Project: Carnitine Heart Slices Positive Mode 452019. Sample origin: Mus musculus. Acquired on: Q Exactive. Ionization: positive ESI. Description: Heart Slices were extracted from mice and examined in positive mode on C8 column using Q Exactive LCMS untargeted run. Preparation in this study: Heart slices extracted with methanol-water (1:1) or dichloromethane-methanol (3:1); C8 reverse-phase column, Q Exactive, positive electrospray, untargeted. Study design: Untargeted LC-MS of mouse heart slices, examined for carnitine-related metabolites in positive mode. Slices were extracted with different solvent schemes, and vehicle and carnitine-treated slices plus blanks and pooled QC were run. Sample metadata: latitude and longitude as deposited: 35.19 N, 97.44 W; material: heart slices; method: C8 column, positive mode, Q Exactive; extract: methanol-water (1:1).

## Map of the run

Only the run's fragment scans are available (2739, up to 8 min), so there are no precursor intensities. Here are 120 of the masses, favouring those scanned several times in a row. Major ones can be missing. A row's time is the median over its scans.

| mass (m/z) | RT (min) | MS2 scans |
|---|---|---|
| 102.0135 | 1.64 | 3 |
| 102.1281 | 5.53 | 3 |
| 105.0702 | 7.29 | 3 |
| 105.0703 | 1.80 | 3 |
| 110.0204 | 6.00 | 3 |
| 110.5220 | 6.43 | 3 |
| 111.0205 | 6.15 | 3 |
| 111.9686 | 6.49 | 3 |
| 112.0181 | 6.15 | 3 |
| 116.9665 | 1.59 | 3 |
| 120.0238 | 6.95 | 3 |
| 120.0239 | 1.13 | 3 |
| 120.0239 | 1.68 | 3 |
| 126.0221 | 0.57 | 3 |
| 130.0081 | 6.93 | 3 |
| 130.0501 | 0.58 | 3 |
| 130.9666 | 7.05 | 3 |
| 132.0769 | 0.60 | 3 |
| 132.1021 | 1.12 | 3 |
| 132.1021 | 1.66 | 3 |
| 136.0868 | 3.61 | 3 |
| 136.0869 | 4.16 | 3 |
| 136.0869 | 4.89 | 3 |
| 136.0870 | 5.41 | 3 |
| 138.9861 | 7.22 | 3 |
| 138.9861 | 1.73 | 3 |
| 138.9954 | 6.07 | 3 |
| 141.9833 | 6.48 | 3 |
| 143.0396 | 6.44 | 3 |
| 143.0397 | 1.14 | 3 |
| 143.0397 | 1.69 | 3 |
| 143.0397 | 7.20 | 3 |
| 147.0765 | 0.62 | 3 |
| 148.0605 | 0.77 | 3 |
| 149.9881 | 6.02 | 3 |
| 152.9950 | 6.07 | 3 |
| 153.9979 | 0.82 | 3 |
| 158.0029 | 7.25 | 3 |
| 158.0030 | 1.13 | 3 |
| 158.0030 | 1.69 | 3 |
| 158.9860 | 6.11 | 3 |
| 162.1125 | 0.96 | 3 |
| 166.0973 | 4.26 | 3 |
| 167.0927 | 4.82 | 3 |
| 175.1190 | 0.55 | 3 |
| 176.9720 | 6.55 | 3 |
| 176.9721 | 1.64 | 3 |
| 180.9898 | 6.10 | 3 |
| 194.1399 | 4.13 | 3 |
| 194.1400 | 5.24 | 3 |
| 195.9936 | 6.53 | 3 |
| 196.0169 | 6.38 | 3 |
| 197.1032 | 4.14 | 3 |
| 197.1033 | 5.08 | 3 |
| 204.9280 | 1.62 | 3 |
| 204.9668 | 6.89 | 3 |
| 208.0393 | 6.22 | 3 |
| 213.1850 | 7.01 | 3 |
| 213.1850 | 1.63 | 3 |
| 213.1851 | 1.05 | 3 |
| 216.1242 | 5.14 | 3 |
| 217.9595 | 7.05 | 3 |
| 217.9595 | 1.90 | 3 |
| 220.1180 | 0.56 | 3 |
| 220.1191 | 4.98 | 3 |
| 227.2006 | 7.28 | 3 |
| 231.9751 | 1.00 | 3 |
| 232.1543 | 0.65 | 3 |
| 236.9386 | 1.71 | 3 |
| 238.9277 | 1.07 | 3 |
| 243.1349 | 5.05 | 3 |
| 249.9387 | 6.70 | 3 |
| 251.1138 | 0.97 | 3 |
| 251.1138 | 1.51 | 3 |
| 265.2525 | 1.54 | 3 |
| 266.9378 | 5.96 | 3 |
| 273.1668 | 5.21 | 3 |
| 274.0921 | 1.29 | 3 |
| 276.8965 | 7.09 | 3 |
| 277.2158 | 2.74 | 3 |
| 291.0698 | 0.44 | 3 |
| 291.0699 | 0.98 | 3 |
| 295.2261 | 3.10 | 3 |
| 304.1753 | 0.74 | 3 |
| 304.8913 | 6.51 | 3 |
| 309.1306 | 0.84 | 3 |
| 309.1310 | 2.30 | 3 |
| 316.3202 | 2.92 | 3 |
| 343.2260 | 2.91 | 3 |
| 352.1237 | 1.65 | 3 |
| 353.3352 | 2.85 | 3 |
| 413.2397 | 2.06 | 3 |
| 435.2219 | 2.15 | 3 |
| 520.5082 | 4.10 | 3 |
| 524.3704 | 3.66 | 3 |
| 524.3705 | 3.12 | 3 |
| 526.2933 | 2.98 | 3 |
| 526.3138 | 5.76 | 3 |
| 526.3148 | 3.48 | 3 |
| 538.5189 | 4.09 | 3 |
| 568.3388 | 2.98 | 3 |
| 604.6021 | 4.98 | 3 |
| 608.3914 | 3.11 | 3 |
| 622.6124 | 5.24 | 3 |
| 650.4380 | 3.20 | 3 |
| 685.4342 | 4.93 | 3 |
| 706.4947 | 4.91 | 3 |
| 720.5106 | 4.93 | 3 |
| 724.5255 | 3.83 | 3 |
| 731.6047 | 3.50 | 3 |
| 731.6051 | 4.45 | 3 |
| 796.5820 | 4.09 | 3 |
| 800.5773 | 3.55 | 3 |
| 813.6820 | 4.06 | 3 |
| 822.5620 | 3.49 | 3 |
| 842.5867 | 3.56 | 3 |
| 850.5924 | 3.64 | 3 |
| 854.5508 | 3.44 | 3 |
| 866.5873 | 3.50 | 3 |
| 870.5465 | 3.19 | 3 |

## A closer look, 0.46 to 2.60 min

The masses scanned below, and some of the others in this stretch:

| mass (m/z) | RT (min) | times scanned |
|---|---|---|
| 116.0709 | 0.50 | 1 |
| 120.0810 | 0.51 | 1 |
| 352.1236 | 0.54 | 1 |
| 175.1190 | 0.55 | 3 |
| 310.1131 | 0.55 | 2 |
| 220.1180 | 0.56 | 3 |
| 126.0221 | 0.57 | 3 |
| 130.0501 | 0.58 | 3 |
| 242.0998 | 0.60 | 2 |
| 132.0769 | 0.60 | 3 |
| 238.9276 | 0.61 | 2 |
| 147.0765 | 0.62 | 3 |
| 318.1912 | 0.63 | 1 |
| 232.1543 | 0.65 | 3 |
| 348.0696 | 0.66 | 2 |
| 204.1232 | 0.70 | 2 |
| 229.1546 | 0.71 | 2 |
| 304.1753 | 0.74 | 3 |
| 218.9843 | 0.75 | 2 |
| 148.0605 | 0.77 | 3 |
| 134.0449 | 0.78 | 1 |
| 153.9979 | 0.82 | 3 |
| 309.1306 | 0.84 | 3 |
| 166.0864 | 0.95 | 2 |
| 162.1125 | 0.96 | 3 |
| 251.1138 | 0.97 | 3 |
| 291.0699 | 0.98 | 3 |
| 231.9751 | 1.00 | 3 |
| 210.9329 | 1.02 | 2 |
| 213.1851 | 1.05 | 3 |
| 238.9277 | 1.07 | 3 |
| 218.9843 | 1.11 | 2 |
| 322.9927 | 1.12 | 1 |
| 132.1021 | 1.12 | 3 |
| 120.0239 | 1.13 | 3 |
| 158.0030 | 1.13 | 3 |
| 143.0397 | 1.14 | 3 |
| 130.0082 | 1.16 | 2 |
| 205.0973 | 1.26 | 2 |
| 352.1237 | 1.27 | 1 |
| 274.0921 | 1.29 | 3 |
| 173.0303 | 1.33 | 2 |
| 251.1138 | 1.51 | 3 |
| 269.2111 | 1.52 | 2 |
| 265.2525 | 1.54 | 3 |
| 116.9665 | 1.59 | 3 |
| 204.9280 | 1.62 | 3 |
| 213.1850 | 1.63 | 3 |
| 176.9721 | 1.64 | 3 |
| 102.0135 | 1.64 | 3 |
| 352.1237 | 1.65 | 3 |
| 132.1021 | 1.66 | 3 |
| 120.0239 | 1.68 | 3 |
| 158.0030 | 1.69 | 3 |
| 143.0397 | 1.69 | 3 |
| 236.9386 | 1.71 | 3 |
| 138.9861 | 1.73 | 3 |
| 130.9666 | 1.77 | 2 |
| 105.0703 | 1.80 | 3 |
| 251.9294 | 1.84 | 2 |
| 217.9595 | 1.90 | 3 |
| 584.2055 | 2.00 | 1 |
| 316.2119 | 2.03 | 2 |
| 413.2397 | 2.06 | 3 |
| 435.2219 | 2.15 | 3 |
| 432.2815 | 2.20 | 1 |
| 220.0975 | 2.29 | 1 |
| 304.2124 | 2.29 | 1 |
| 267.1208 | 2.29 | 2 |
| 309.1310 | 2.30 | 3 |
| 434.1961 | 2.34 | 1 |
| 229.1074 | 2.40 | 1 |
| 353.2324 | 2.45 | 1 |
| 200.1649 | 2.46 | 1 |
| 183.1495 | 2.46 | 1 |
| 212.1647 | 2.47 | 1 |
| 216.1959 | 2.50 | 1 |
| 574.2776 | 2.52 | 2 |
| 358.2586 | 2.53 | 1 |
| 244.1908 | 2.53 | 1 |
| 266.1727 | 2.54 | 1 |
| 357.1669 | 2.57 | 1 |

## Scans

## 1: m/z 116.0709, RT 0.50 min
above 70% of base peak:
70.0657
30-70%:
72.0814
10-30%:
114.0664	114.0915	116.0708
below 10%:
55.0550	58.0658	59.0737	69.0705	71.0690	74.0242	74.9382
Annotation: The ion is C5H10NO2+. Class: Carboxylic acids and derivatives. May be an in-source fragment.
Peaks:
- 55.0550 = C4H7+ (CH3NO2 lost)
- 58.0658 = C3H8N+ (C2H2O2 lost)
- 70.0657 = C4H8N+ (CH2O2 lost)
- 72.0814 = C4H10N+ (CO2 lost)
- 116.0708 = C5H10NO2+ (precursor)

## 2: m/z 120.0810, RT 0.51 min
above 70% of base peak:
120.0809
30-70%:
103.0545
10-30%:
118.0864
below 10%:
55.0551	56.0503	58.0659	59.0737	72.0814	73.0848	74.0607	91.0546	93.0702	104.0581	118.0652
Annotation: The ion is C8H10N+.
Peaks:
- 56.0503 = C3H6N+ (C5H4 lost)
- 91.0546 = C7H7+ (CH3N lost)
- 93.0702 = C7H9+ (HCN lost)
- 103.0545 = C8H7+ (NH3 lost)
- 120.0809 = C8H10N+ (precursor)

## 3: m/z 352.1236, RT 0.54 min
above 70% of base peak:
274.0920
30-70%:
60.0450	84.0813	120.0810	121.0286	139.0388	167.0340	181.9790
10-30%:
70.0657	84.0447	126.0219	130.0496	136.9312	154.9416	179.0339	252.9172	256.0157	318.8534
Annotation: Ion formula probably C13H22NO10+.
Peaks:
- 60.0450 = C2H6NO+
- 70.0657 = C4H8N+
- 84.0447 = C4H6NO+
- 84.0813 = C5H10N+
- 120.0810 = C8H10N+
- 121.0286 = C7H5O2+
- 130.0496 = C5H8NO3+
- 139.0388 = C7H7O3+
- 167.0340 = C8H7O4+
- 179.0339 = C9H7O4+
- 274.0920 = C11H16NO7+ (C2H6O3 lost)

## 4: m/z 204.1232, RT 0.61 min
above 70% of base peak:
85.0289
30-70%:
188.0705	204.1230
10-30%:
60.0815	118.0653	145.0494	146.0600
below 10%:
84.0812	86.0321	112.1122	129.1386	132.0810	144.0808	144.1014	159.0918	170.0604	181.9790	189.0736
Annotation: The ion is C9H18NO4+.
Peaks:
- 60.0815 = C3H10N+
- 85.0289 = C4H5O2+
- 112.1122 = C7H14N+ (C2H4O4 lost)
- 118.0653 = C8H8N+
- 145.0494 = C6H9O4+ (C3H9N lost)
- 204.1230 = C9H18NO4+ (precursor)

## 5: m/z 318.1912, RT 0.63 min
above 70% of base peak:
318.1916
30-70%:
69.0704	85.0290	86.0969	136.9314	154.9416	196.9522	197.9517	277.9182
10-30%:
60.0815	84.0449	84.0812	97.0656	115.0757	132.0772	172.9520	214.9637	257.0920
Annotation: acylcarnitine; CAR 8:1;O2; C15H27NO6; [M+H]+. Only the carbons, unsaturation and extra oxygens of the chain are known.
Peaks:
- 60.0815 = C3H10N+
- 69.0704 = C5H9+
- 84.0449 = C4H6NO+
- 84.0812 = C5H10N+
- 85.0290 = C4H5O2+
- 86.0969 = C5H12N+
- 97.0656 = C6H9O+
- 115.0757 = C6H11O2+
- 318.1916 = C15H28NO6+ (precursor)

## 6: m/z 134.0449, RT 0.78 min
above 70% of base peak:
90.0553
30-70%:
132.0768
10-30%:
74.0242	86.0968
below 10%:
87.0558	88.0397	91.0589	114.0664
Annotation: Likely formula C4H7NO4 ([M+H]+, ion C4H8NO4+). Class: Carboxylic acids and derivatives.
Structure candidates for C4H7NO4 [M+H]+, most likely first:
- 2-(carboxyamino)propanoic acid, CC(NC(=O)O)C(=O)O, p=14%
- Aspartic acid, NC(CC(=O)O)C(=O)O, p=6%
- 2-[carboxy(methyl)amino]acetic acid, CN(CC(=O)O)C(=O)O, p=4%
- none of these, p=76%
Peaks:
- 74.0242 = C2H4NO2+ (C2H4O2 lost)
- 88.0397 = C3H6NO2+ (CH2O2 lost)
- 90.0553 = C3H8NO2+ (CO2 lost)

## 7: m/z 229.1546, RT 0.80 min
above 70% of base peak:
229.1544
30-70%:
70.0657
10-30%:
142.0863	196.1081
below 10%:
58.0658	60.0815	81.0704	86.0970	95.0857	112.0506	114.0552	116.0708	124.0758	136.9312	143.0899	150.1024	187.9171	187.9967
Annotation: The ion is C11H21N2O3+.
Peaks:
- 58.0658 = C3H8N+
- 60.0815 = C3H10N+
- 70.0657 = C4H8N+
- 81.0704 = C6H9+
- 86.0970 = C5H12N+
- 95.0857 = C7H11+
- 114.0552 = C5H8NO2+
- 116.0708 = C5H10NO2+
- 124.0758 = C7H10NO+
- 142.0863 = C7H12NO2+ (C4H9NO lost)
- 229.1544 = C11H21N2O3+ (precursor)

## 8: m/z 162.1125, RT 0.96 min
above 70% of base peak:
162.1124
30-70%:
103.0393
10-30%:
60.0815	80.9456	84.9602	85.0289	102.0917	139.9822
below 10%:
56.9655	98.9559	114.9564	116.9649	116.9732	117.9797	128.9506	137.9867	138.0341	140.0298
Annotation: The ion is C7H16NO3+.
Peaks:
- 60.0815 = C3H10N+
- 85.0289 = C4H5O2+
- 102.0917 = C5H12NO+ (C2H4O2 lost)
- 103.0393 = C4H7O3+ (C3H9N lost)
- 162.1124 = C7H16NO3+ (precursor)

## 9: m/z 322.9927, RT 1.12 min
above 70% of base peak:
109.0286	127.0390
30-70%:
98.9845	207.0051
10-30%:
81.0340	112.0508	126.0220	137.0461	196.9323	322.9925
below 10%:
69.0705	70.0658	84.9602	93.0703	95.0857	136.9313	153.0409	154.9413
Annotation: The ion is C6H13O11P2+. Class: Organooxygen compounds.
Peaks:
- 69.0705 = C5H9+
- 81.0340 = C5H5O+
- 98.9845 = H4O4P+
- 109.0286 = C6H5O2+
- 127.0390 = C6H7O3+
- 322.9925 = C6H13O11P2+ (precursor)

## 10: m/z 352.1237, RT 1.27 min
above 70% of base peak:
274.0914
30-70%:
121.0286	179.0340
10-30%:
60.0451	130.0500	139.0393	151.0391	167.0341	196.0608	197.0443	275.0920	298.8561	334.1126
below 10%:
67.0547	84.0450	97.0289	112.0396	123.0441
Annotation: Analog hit: Aceneuramic acid | CC(=O)NC(C(O)CC(=O)C(=O)O)C(O)C(O)C(O)CO | [M+H]+ | delta +42.0106 | +C2H2O. Likely C13H21NO10, observed as [M+H]+. The scaffold is a hypothesis.
Peaks:
- 60.0451 = C2H6NO+
- 67.0547 = C5H7+
- 84.0450 = C4H6NO+
- 97.0289 = C5H5O2+
- 112.0396 = C5H6NO2+
- 121.0286 = C7H5O2+
- 123.0441 = C7H7O2+
- 130.0500 = C5H8NO3+
- 139.0393 = C7H7O3+
- 151.0391 = C8H7O3+
- 167.0341 = C8H7O4+
- 179.0340 = C9H7O4+
- 334.1126 = C13H20NO9+ (H2O lost)

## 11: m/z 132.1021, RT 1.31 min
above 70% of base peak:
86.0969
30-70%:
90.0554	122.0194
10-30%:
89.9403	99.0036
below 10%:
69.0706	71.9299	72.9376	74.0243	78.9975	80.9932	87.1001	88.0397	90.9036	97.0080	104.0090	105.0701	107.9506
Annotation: Likely formula C6H13NO2 ([M+H]+, ion C6H14NO2+). Class: Carboxylic acids and derivatives.
Structure candidates for C6H13NO2 [M+H]+, most likely first:
- Leucine, CC(C)CC(N)C(=O)O, p=29%
- Isoleucine, CCC(C)C(N)C(=O)O, p=13%
- Norleucine, CCCCC(N)C(=O)O, p=3%
- none of these, p=55%
Peaks:
- 69.0706 = C5H9+ (CH5NO2 lost)
- 74.0243 = C2H4NO2+ (C4H10 lost)
- 86.0969 = C5H12N+ (CH2O2 lost)
- 90.0554 = C3H8NO2+ (C3H6 lost)

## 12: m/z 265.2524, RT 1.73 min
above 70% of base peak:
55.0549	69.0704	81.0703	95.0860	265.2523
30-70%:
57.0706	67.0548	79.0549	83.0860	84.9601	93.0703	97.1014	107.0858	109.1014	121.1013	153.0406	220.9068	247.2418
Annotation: The ion is C18H33O+. Class: Fatty Acyls.
Peaks:
- 55.0549 = C4H7+
- 57.0706 = C4H9+
- 67.0548 = C5H7+
- 69.0704 = C5H9+
- 79.0549 = C6H7+
- 81.0703 = C6H9+
- 83.0860 = C6H11+
- 93.0703 = C7H9+
- 95.0860 = C7H11+
- 97.1014 = C7H13+
- 107.0858 = C8H11+
- 109.1014 = C8H13+
- 121.1013 = C9H13+
- 247.2418 = C18H31+ (H2O lost)
- 265.2523 = C18H33O+ (precursor)

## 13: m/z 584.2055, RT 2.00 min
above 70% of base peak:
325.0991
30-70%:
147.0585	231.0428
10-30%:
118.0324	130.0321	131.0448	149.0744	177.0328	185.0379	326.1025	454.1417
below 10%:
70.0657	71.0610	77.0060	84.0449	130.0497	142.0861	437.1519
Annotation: Likely formula C21H37N5O10S2 ([M+H]+, ion C21H38N5O10S2+).
Structure candidates for C21H37N5O10S2 [M+H]+, most likely first:
- CC(C)(CO)C(O)C(=O)NCCC(=O)NCCSSCC(NC(=O)CCC(N)C(=O)O)C(=O)NCC(=O)O (in silico), p=23%
- none of these, p=77%
Peaks:
- 70.0657 = C4H8N+
- 71.0610 = C3H7N2+
- 77.0060 = C2H5OS+
- 84.0449 = C4H6NO+
- 118.0324 = C4H8NOS+
- 130.0321 = C5H8NOS+
- 130.0497 = C5H8NO3+
- 131.0448 = C4H7N2O3+
- 142.0861 = C7H12NO2+
- 147.0585 = C5H11N2OS+
- 149.0744 = C5H13N2OS+
- 177.0328 = C5H9N2O3S+
- 185.0379 = C7H9N2O2S+

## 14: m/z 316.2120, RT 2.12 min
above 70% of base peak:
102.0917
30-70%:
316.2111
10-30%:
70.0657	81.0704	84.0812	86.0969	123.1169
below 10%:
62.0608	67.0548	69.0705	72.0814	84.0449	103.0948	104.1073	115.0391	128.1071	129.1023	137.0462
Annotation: Likely formula C16H29NO5 ([M+H]+, ion C16H30NO5+). Class: Fatty Acyls.
Structure candidates for C16H29NO5 [M+H]+, most likely first:
- COC(=O)CCC(=O)OCCN1C(C)(C)CC(O)CC1(C)C, p=10%
- CC1(C)CC(OC(=O)CCCC(=O)O)CC(C)(C)N1CCO (in silico), p=4%
- COC(=O)CCC(=O)OC1CC(C)(C)N(CCO)C(C)(C)C1 (in silico), p=4%
- none of these, p=82%
Peaks:
- 62.0608 = C2H8NO+
- 69.0705 = C5H9+
- 70.0657 = C4H8N+
- 72.0814 = C4H10N+
- 81.0704 = C6H9+
- 84.0449 = C4H6NO+
- 84.0812 = C5H10N+
- 86.0969 = C5H12N+
- 102.0917 = C5H12NO+
- 115.0391 = C5H7O3+
- 123.1169 = C9H15+
- 128.1071 = C7H14NO+
- 316.2111 = C16H30NO5+ (precursor)

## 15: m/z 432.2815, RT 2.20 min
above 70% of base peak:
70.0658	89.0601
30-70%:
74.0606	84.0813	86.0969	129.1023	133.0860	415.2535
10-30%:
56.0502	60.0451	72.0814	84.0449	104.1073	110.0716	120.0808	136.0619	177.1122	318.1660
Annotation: The ion is C18H42NO10+. Class: Organooxygen compounds.
Peaks:
- 89.0601 = C4H9O2+
- 133.0860 = C6H13O3+
- 177.1122 = C8H17O4+
- 415.2535 = C18H39O10+ (NH3 lost)

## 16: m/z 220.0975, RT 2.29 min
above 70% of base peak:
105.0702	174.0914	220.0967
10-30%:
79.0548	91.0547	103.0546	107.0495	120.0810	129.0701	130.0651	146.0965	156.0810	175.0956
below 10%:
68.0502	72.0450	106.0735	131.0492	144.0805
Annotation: The ion is C12H14NO3+. Class: Carboxylic acids and derivatives.
Peaks:
- 68.0502 = C4H6N+
- 72.0450 = C3H6NO+
- 79.0548 = C6H7+
- 91.0547 = C7H7+
- 103.0546 = C8H7+
- 105.0702 = C8H9+
- 107.0495 = C7H7O+
- 120.0810 = C8H10N+
- 129.0701 = C10H9+ (C2H5NO3 lost)
- 130.0651 = C9H8N+ (C3H6O3 lost)
- 131.0492 = C9H7O+ (C3H7NO2 lost)
- 144.0805 = C10H10N+ (C2H4O3 lost)
- 146.0965 = C10H12N+ (C2H2O3 lost)
- 156.0810 = C11H10N+ (CH2O2 + H2O lost)
- 174.0914 = C11H12NO+ (CH2O2 lost)
- 220.0967 = C12H14NO3+ (precursor)

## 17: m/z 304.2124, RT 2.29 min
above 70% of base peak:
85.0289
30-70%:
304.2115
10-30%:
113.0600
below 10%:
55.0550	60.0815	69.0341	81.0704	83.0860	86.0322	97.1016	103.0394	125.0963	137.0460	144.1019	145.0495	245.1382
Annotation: acylcarnitine; CAR 8:0;O; C15H29NO5; [M+H]+.
Peaks:
- 55.0550 = C4H7+
- 60.0815 = C3H10N+
- 85.0289 = C4H5O2+
- 113.0600 = C6H9O2+
- 145.0495 = C6H9O4+
- 304.2115 = C15H30NO5+ (precursor)

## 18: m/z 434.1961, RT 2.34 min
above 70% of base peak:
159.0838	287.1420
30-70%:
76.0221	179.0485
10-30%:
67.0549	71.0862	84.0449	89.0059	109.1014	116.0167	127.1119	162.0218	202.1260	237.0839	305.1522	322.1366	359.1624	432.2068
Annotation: Likely formula C18H31N3O7S ([M+H]+, ion C18H32N3O7S+). Class: Carboxylic acids and derivatives.
Structure candidates for C18H31N3O7S [M+H]+, most likely first:
- CCCCCC(=O)CCSCC(NC(=O)CCC(N)C(=O)O)C(=O)NCC(=O)O (in silico), p=21%
- none of these, p=79%
Peaks:
- 67.0549 = C5H7+
- 71.0862 = C5H11+
- 76.0221 = C2H6NS+
- 84.0449 = C4H6NO+
- 89.0059 = C3H5OS+
- 109.1014 = C8H13+
- 116.0167 = C4H6NOS+
- 127.1119 = C8H15O+
- 159.0838 = C8H15OS+
- 162.0218 = C5H8NO3S+
- 179.0485 = C5H11N2O3S+
- 202.1260 = C10H20NOS+
- 287.1420 = C13H23N2O3S+
- 305.1522 = C13H25N2O4S+
- 322.1366 = C16H22N2O3S+•

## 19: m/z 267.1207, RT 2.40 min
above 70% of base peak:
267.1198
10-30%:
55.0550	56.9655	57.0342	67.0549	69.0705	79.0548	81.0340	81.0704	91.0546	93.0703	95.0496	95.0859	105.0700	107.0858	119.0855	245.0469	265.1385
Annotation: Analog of 1,5,9-trihydroxy-5,7,7-trimethyl-4,5a,6,8,8a,9-hexahydro-1H-azuleno[5,6-c]furan-3-one (CC1(C)CC2C(O)C3=C(CC(C)(O)C2C1)C(=O)OC3O); mass difference -16.0313, -CH4. That gives C14H18O5 ([M+H]+). The scaffold is a hypothesis.
Peaks:
- 55.0550 = C4H7+
- 57.0342 = C3H5O+
- 67.0549 = C5H7+
- 69.0705 = C5H9+
- 79.0548 = C6H7+
- 81.0340 = C5H5O+
- 81.0704 = C6H9+
- 91.0546 = C7H7+
- 93.0703 = C7H9+
- 95.0496 = C6H7O+
- 95.0859 = C7H11+
- 105.0700 = C8H9+
- 107.0858 = C8H11+
- 119.0855 = C9H11+

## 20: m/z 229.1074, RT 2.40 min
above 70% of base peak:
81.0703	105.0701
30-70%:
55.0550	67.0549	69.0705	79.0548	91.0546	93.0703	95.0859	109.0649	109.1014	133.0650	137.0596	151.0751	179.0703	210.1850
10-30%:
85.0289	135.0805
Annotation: Likely formula C11H16O5 ([M+H]+, ion C11H17O5+).
Peaks:
- 55.0550 = C4H7+
- 67.0549 = C5H7+
- 69.0705 = C5H9+
- 79.0548 = C6H7+
- 81.0703 = C6H9+
- 85.0289 = C4H5O2+
- 91.0546 = C7H7+
- 93.0703 = C7H9+
- 95.0859 = C7H11+
- 105.0701 = C8H9+
- 109.0649 = C7H9O+
- 109.1014 = C8H13+
- 133.0650 = C9H9O+
- 135.0805 = C9H11O+ (C2H6O4 lost)
- 137.0596 = C8H9O2+ (C3H8O3 lost)
- 151.0751 = C9H11O2+ (C2H6O3 lost)
- 179.0703 = C10H11O3+

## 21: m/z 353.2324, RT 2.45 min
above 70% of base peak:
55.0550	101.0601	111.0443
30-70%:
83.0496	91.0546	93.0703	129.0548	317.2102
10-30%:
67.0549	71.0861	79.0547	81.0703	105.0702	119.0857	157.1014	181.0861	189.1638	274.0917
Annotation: The ion is C20H33O5+.
Peaks:
- 55.0550 = C4H7+
- 67.0549 = C5H7+
- 71.0861 = C5H11+
- 79.0547 = C6H7+
- 81.0703 = C6H9+
- 83.0496 = C5H7O+
- 91.0546 = C7H7+
- 93.0703 = C7H9+
- 101.0601 = C5H9O2+
- 105.0702 = C8H9+
- 111.0443 = C6H7O2+
- 119.0857 = C9H11+
- 129.0548 = C6H9O3+
- 157.1014 = C12H13+
- 181.0861 = C10H13O3+
- 189.1638 = C14H21+

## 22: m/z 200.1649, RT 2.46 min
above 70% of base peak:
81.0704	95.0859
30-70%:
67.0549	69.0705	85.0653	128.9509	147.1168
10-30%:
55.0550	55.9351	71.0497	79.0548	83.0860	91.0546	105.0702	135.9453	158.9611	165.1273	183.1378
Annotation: The ion is C11H22NO2+.
Peaks:
- 55.0550 = C4H7+
- 67.0549 = C5H7+
- 69.0705 = C5H9+
- 71.0497 = C4H7O+
- 79.0548 = C6H7+
- 81.0704 = C6H9+
- 83.0860 = C6H11+
- 85.0653 = C5H9O+
- 91.0546 = C7H7+
- 95.0859 = C7H11+
- 105.0702 = C8H9+
- 147.1168 = C11H15+ (2 H2O + NH3 lost)
- 165.1273 = C11H17O+ (H2O + NH3 lost)
- 183.1378 = C11H19O2+ (NH3 lost)

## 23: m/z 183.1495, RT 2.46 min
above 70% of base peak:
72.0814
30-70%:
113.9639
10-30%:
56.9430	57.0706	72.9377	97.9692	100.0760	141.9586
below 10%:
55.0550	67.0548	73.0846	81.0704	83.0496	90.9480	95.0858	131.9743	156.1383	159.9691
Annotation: Likely formula C10H18N2O ([M+H]+, ion C10H19N2O+).
Peaks:
- 55.0550 = C4H7+
- 57.0706 = C4H9+
- 67.0548 = C5H7+
- 72.0814 = C4H10N+
- 81.0704 = C6H9+
- 83.0496 = C5H7O+
- 95.0858 = C7H11+ (C3H8N2O lost)
- 100.0760 = C5H10NO+ (C5H9N lost)
- 156.1383 = C9H18NO+ (HCN lost)

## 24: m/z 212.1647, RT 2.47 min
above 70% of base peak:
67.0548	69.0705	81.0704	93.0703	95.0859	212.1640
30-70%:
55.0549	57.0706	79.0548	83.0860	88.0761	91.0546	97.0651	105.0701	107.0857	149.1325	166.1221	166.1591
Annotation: The ion is C12H22NO2+.
Structure candidates, most likely first:
- 12-amino-12-oxododecanoic acid, NC(=O)CCCCCCCCCCC(=O)O as [M+H-H2O]+ (in silico), p=6%
- azacyclotridecane-2,13-dione, O=C1CCCCCCCCCCC(=O)N1 as [M+H]+, p=6%
- none of these, p=88%
Peaks:
- 55.0549 = C4H7+
- 57.0706 = C4H9+
- 67.0548 = C5H7+
- 69.0705 = C5H9+
- 79.0548 = C6H7+
- 81.0704 = C6H9+
- 83.0860 = C6H11+
- 88.0761 = C4H10NO+
- 91.0546 = C7H7+
- 93.0703 = C7H9+
- 95.0859 = C7H11+
- 97.0651 = C6H9O+
- 105.0701 = C8H9+
- 107.0857 = C8H11+
- 149.1325 = C11H17+ (CH5NO2 lost)
- 166.1591 = C11H20N+ (CH2O2 lost)
- 212.1640 = C12H22NO2+ (precursor)

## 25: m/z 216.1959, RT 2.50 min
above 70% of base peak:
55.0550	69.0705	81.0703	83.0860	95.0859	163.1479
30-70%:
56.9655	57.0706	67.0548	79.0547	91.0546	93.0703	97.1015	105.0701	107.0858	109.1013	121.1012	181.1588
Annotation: The ion is C12H26NO2+.
Peaks:
- 55.0550 = C4H7+
- 57.0706 = C4H9+
- 67.0548 = C5H7+
- 69.0705 = C5H9+
- 79.0547 = C6H7+
- 81.0703 = C6H9+
- 83.0860 = C6H11+
- 91.0546 = C7H7+
- 93.0703 = C7H9+
- 95.0859 = C7H11+
- 97.1015 = C7H13+
- 105.0701 = C8H9+
- 107.0858 = C8H11+
- 109.1013 = C8H13+
- 121.1012 = C9H13+
- 163.1479 = C12H19+ (2 H2O + NH3 lost)
- 181.1588 = C12H21O+ (H2O + NH3 lost)

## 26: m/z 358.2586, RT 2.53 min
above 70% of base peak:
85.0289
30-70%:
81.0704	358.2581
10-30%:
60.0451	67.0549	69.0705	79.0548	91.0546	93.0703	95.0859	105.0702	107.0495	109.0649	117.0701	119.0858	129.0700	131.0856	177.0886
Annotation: [M+H]+ of CAR 12:1;O, C19H35NO5 (rule-based lipid annotation).
Peaks:
- 60.0451 = C2H6NO+
- 67.0549 = C5H7+
- 69.0705 = C5H9+
- 79.0548 = C6H7+
- 81.0704 = C6H9+
- 85.0289 = C4H5O2+
- 91.0546 = C7H7+
- 93.0703 = C7H9+
- 95.0859 = C7H11+
- 105.0702 = C8H9+
- 107.0495 = C7H7O+
- 109.0649 = C7H9O+
- 117.0701 = C9H9+
- 119.0858 = C9H11+
- 129.0700 = C10H9+
- 131.0856 = C10H11+
- 358.2581 = C19H36NO5+ (precursor)

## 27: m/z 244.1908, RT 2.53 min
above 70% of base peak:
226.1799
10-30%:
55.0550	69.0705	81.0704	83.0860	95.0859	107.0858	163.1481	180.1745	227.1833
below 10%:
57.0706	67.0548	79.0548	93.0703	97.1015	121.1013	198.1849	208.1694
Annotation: Likely formula C13H25NO3 ([M+H]+, ion C13H26NO3+). Class: Fatty Acyls.
Structure candidates for C13H25NO3 [M+H]+, most likely first:
- 13-amino-13-oxotridecanoic acid, NC(=O)CCCCCCCCCCCC(=O)O (in silico), p=21%
- none of these, p=79%
Peaks:
- 55.0550 = C4H7+
- 57.0706 = C4H9+
- 67.0548 = C5H7+
- 69.0705 = C5H9+
- 79.0548 = C6H7+
- 81.0704 = C6H9+
- 83.0860 = C6H11+
- 93.0703 = C7H9+
- 95.0859 = C7H11+
- 97.1015 = C7H13+
- 107.0858 = C8H11+
- 121.1013 = C9H13+
- 163.1481 = C12H19+
- 180.1745 = C12H22N+ (CH2O2 + H2O lost)
- 198.1849 = C12H24NO+ (CH2O2 lost)
- 208.1694 = C13H22NO+ (2 H2O lost)
- 226.1799 = C13H24NO2+ (H2O lost)

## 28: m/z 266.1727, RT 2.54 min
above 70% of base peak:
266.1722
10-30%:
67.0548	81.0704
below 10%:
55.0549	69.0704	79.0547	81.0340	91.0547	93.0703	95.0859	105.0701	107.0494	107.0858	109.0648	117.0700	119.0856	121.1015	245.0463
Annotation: Elutes with scan 27, and together they fit one molecule, C13H25NO3, as [M+H]+ there and [M+Na]+ here. The ion is then C13H25NNaO3+.
Peaks:
- 55.0549 = C4H7+
- 67.0548 = C5H7+
- 69.0704 = C5H9+
- 79.0547 = C6H7+
- 81.0340 = C5H5O+
- 81.0704 = C6H9+
- 91.0547 = C7H7+
- 93.0703 = C7H9+
- 95.0859 = C7H11+
- 105.0701 = C8H9+
- 107.0494 = C7H7O+
- 107.0858 = C8H11+
- 109.0648 = C7H9O+
- 117.0700 = C9H9+
- 119.0856 = C9H11+
- 121.1015 = C9H13+
- 266.1722 = C13H25NNaO3+ (precursor)

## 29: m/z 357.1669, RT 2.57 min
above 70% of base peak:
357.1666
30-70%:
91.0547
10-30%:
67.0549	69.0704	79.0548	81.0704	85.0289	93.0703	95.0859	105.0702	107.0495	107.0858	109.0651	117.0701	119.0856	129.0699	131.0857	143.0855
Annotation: Ion formula probably C19H26NaO5+.
Structure candidates for C19H26O5 [M+Na]+, most likely first:
- Rubrosterone, CC12CC(O)C(O)CC1C(=O)C=C1C2CCC2(C)C(=O)CCC12O, p=21%
- none of these, p=79%
Peaks:
- 67.0549 = C5H7+
- 69.0704 = C5H9+
- 79.0548 = C6H7+
- 81.0704 = C6H9+
- 85.0289 = C4H5O2+
- 91.0547 = C7H7+
- 93.0703 = C7H9+
- 95.0859 = C7H11+
- 105.0702 = C8H9+
- 107.0495 = C7H7O+
- 107.0858 = C8H11+
- 109.0651 = C7H9O+
- 117.0701 = C9H9+
- 119.0856 = C9H11+
- 129.0699 = C10H9+
- 131.0857 = C10H11+
- 143.0855 = C11H11+
- 357.1666 = C19H26NaO5+ (precursor)

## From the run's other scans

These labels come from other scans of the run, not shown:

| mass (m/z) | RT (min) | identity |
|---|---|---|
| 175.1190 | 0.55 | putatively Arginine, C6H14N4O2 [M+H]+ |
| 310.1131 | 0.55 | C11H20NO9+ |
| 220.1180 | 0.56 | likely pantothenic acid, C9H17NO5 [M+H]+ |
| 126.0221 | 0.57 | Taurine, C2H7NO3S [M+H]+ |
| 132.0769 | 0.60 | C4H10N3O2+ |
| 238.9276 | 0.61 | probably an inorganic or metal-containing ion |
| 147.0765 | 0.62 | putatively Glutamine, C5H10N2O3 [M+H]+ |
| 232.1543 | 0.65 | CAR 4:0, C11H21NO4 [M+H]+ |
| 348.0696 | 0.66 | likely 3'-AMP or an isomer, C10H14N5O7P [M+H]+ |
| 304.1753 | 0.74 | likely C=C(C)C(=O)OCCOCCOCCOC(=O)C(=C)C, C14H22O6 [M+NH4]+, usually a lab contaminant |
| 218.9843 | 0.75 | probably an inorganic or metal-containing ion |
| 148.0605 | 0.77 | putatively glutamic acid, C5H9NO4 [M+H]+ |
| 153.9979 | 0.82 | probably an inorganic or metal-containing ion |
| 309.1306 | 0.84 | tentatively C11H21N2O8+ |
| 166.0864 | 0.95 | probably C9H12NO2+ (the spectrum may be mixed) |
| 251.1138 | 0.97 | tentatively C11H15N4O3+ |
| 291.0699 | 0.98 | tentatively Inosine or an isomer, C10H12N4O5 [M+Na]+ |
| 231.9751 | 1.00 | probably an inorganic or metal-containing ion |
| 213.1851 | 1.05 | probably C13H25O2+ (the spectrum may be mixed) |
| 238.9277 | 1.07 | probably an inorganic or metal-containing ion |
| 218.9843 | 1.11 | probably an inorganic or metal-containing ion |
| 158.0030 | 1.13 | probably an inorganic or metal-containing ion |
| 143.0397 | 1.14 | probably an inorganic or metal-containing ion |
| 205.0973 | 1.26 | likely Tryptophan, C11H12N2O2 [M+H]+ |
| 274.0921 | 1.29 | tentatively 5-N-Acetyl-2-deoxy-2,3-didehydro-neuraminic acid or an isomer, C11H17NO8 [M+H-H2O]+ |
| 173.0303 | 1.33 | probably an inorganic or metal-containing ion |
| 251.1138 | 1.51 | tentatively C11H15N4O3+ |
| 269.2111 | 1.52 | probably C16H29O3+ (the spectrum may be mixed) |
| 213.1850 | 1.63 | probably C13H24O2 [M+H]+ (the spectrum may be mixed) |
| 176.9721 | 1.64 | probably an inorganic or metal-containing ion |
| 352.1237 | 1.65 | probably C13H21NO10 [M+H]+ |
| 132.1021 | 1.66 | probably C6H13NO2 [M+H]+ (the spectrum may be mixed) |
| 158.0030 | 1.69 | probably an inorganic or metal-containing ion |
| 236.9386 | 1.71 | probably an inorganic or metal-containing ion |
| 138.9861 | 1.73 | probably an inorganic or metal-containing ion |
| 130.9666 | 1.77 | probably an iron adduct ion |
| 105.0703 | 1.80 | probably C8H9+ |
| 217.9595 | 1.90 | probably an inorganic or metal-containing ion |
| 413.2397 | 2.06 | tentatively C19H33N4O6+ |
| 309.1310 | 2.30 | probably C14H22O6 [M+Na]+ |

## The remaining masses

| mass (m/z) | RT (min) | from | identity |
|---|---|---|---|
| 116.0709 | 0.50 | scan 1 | C5H10NO2+ |
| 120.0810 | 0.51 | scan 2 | C8H10N+ |
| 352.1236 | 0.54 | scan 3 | tentatively C13H22NO10+ |
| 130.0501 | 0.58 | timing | probably [M+H-NH3]+ of the molecule that gives 147.0765 (putatively Glutamine) |
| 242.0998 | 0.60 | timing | probably [M+Na]+ of the molecule that gives 220.1180 (likely pantothenic acid) |
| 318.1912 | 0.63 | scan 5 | CAR 8:1;O2, C15H27NO6 [M+H]+ |
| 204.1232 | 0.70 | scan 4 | C9H18NO4+ |
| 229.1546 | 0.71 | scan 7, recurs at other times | C11H21N2O3+ (perhaps background, or a peak's tail) |
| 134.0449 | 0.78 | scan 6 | probably C4H7NO4 [M+H]+ |
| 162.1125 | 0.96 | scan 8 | C7H16NO3+ |
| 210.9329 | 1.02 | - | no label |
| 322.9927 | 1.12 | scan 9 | C6H13O11P2+ |
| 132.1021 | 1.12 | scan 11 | probably C6H13NO2 [M+H]+ |
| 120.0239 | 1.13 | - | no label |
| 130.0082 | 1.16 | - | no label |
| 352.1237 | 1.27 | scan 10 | probably C13H21NO10 [M+H]+ |
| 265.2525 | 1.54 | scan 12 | C18H33O+ |
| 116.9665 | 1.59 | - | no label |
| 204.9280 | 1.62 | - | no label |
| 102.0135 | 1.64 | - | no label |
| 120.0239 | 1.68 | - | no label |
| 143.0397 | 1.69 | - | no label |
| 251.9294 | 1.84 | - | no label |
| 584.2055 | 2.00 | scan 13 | probably C21H37N5O10S2 [M+H]+ |
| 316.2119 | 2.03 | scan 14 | probably C16H29NO5 [M+H]+ |
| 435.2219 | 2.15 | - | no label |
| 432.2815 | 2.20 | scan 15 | C18H42NO10+ |
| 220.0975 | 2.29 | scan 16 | C12H14NO3+ |
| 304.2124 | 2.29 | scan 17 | CAR 8:0;O, C15H29NO5 [M+H]+ |
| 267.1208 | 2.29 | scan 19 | probably C14H18O5 [M+H]+ |
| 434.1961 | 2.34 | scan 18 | probably C18H31N3O7S [M+H]+ |
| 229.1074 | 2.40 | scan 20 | probably C11H16O5 [M+H]+ |
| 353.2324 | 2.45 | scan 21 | C20H33O5+ |
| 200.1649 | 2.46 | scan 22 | C11H22NO2+ |
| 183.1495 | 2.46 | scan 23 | probably C10H18N2O [M+H]+ |
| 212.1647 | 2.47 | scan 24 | C12H22NO2+ |
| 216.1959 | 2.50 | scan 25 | C12H26NO2+ |
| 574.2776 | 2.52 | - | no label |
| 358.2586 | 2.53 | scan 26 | CAR 12:1;O, C19H35NO5 [M+H]+ |
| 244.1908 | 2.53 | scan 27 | probably C13H25NO3 [M+H]+ |
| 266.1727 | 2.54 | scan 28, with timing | probably [M+Na]+ of the molecule that gives 244.1908 (C13H25NO3) |
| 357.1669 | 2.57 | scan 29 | tentatively C19H26NaO5+ |

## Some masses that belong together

- At 0.56 min, 2 masses probably come from one molecule, likely pantothenic acid (C9H17NO5): 220.1180 [M+H]+ and 242.0998 [M+Na]+.
- At 0.62 min, 2 masses probably come from one molecule, putatively Glutamine (C5H10N2O3): 147.0765 [M+H]+ and 130.0501 [M+H-NH3]+.
- At 2.53 min, 2 masses probably come from one molecule, C13H25NO3: 244.1908 [M+H]+ and 266.1727 [M+Na]+.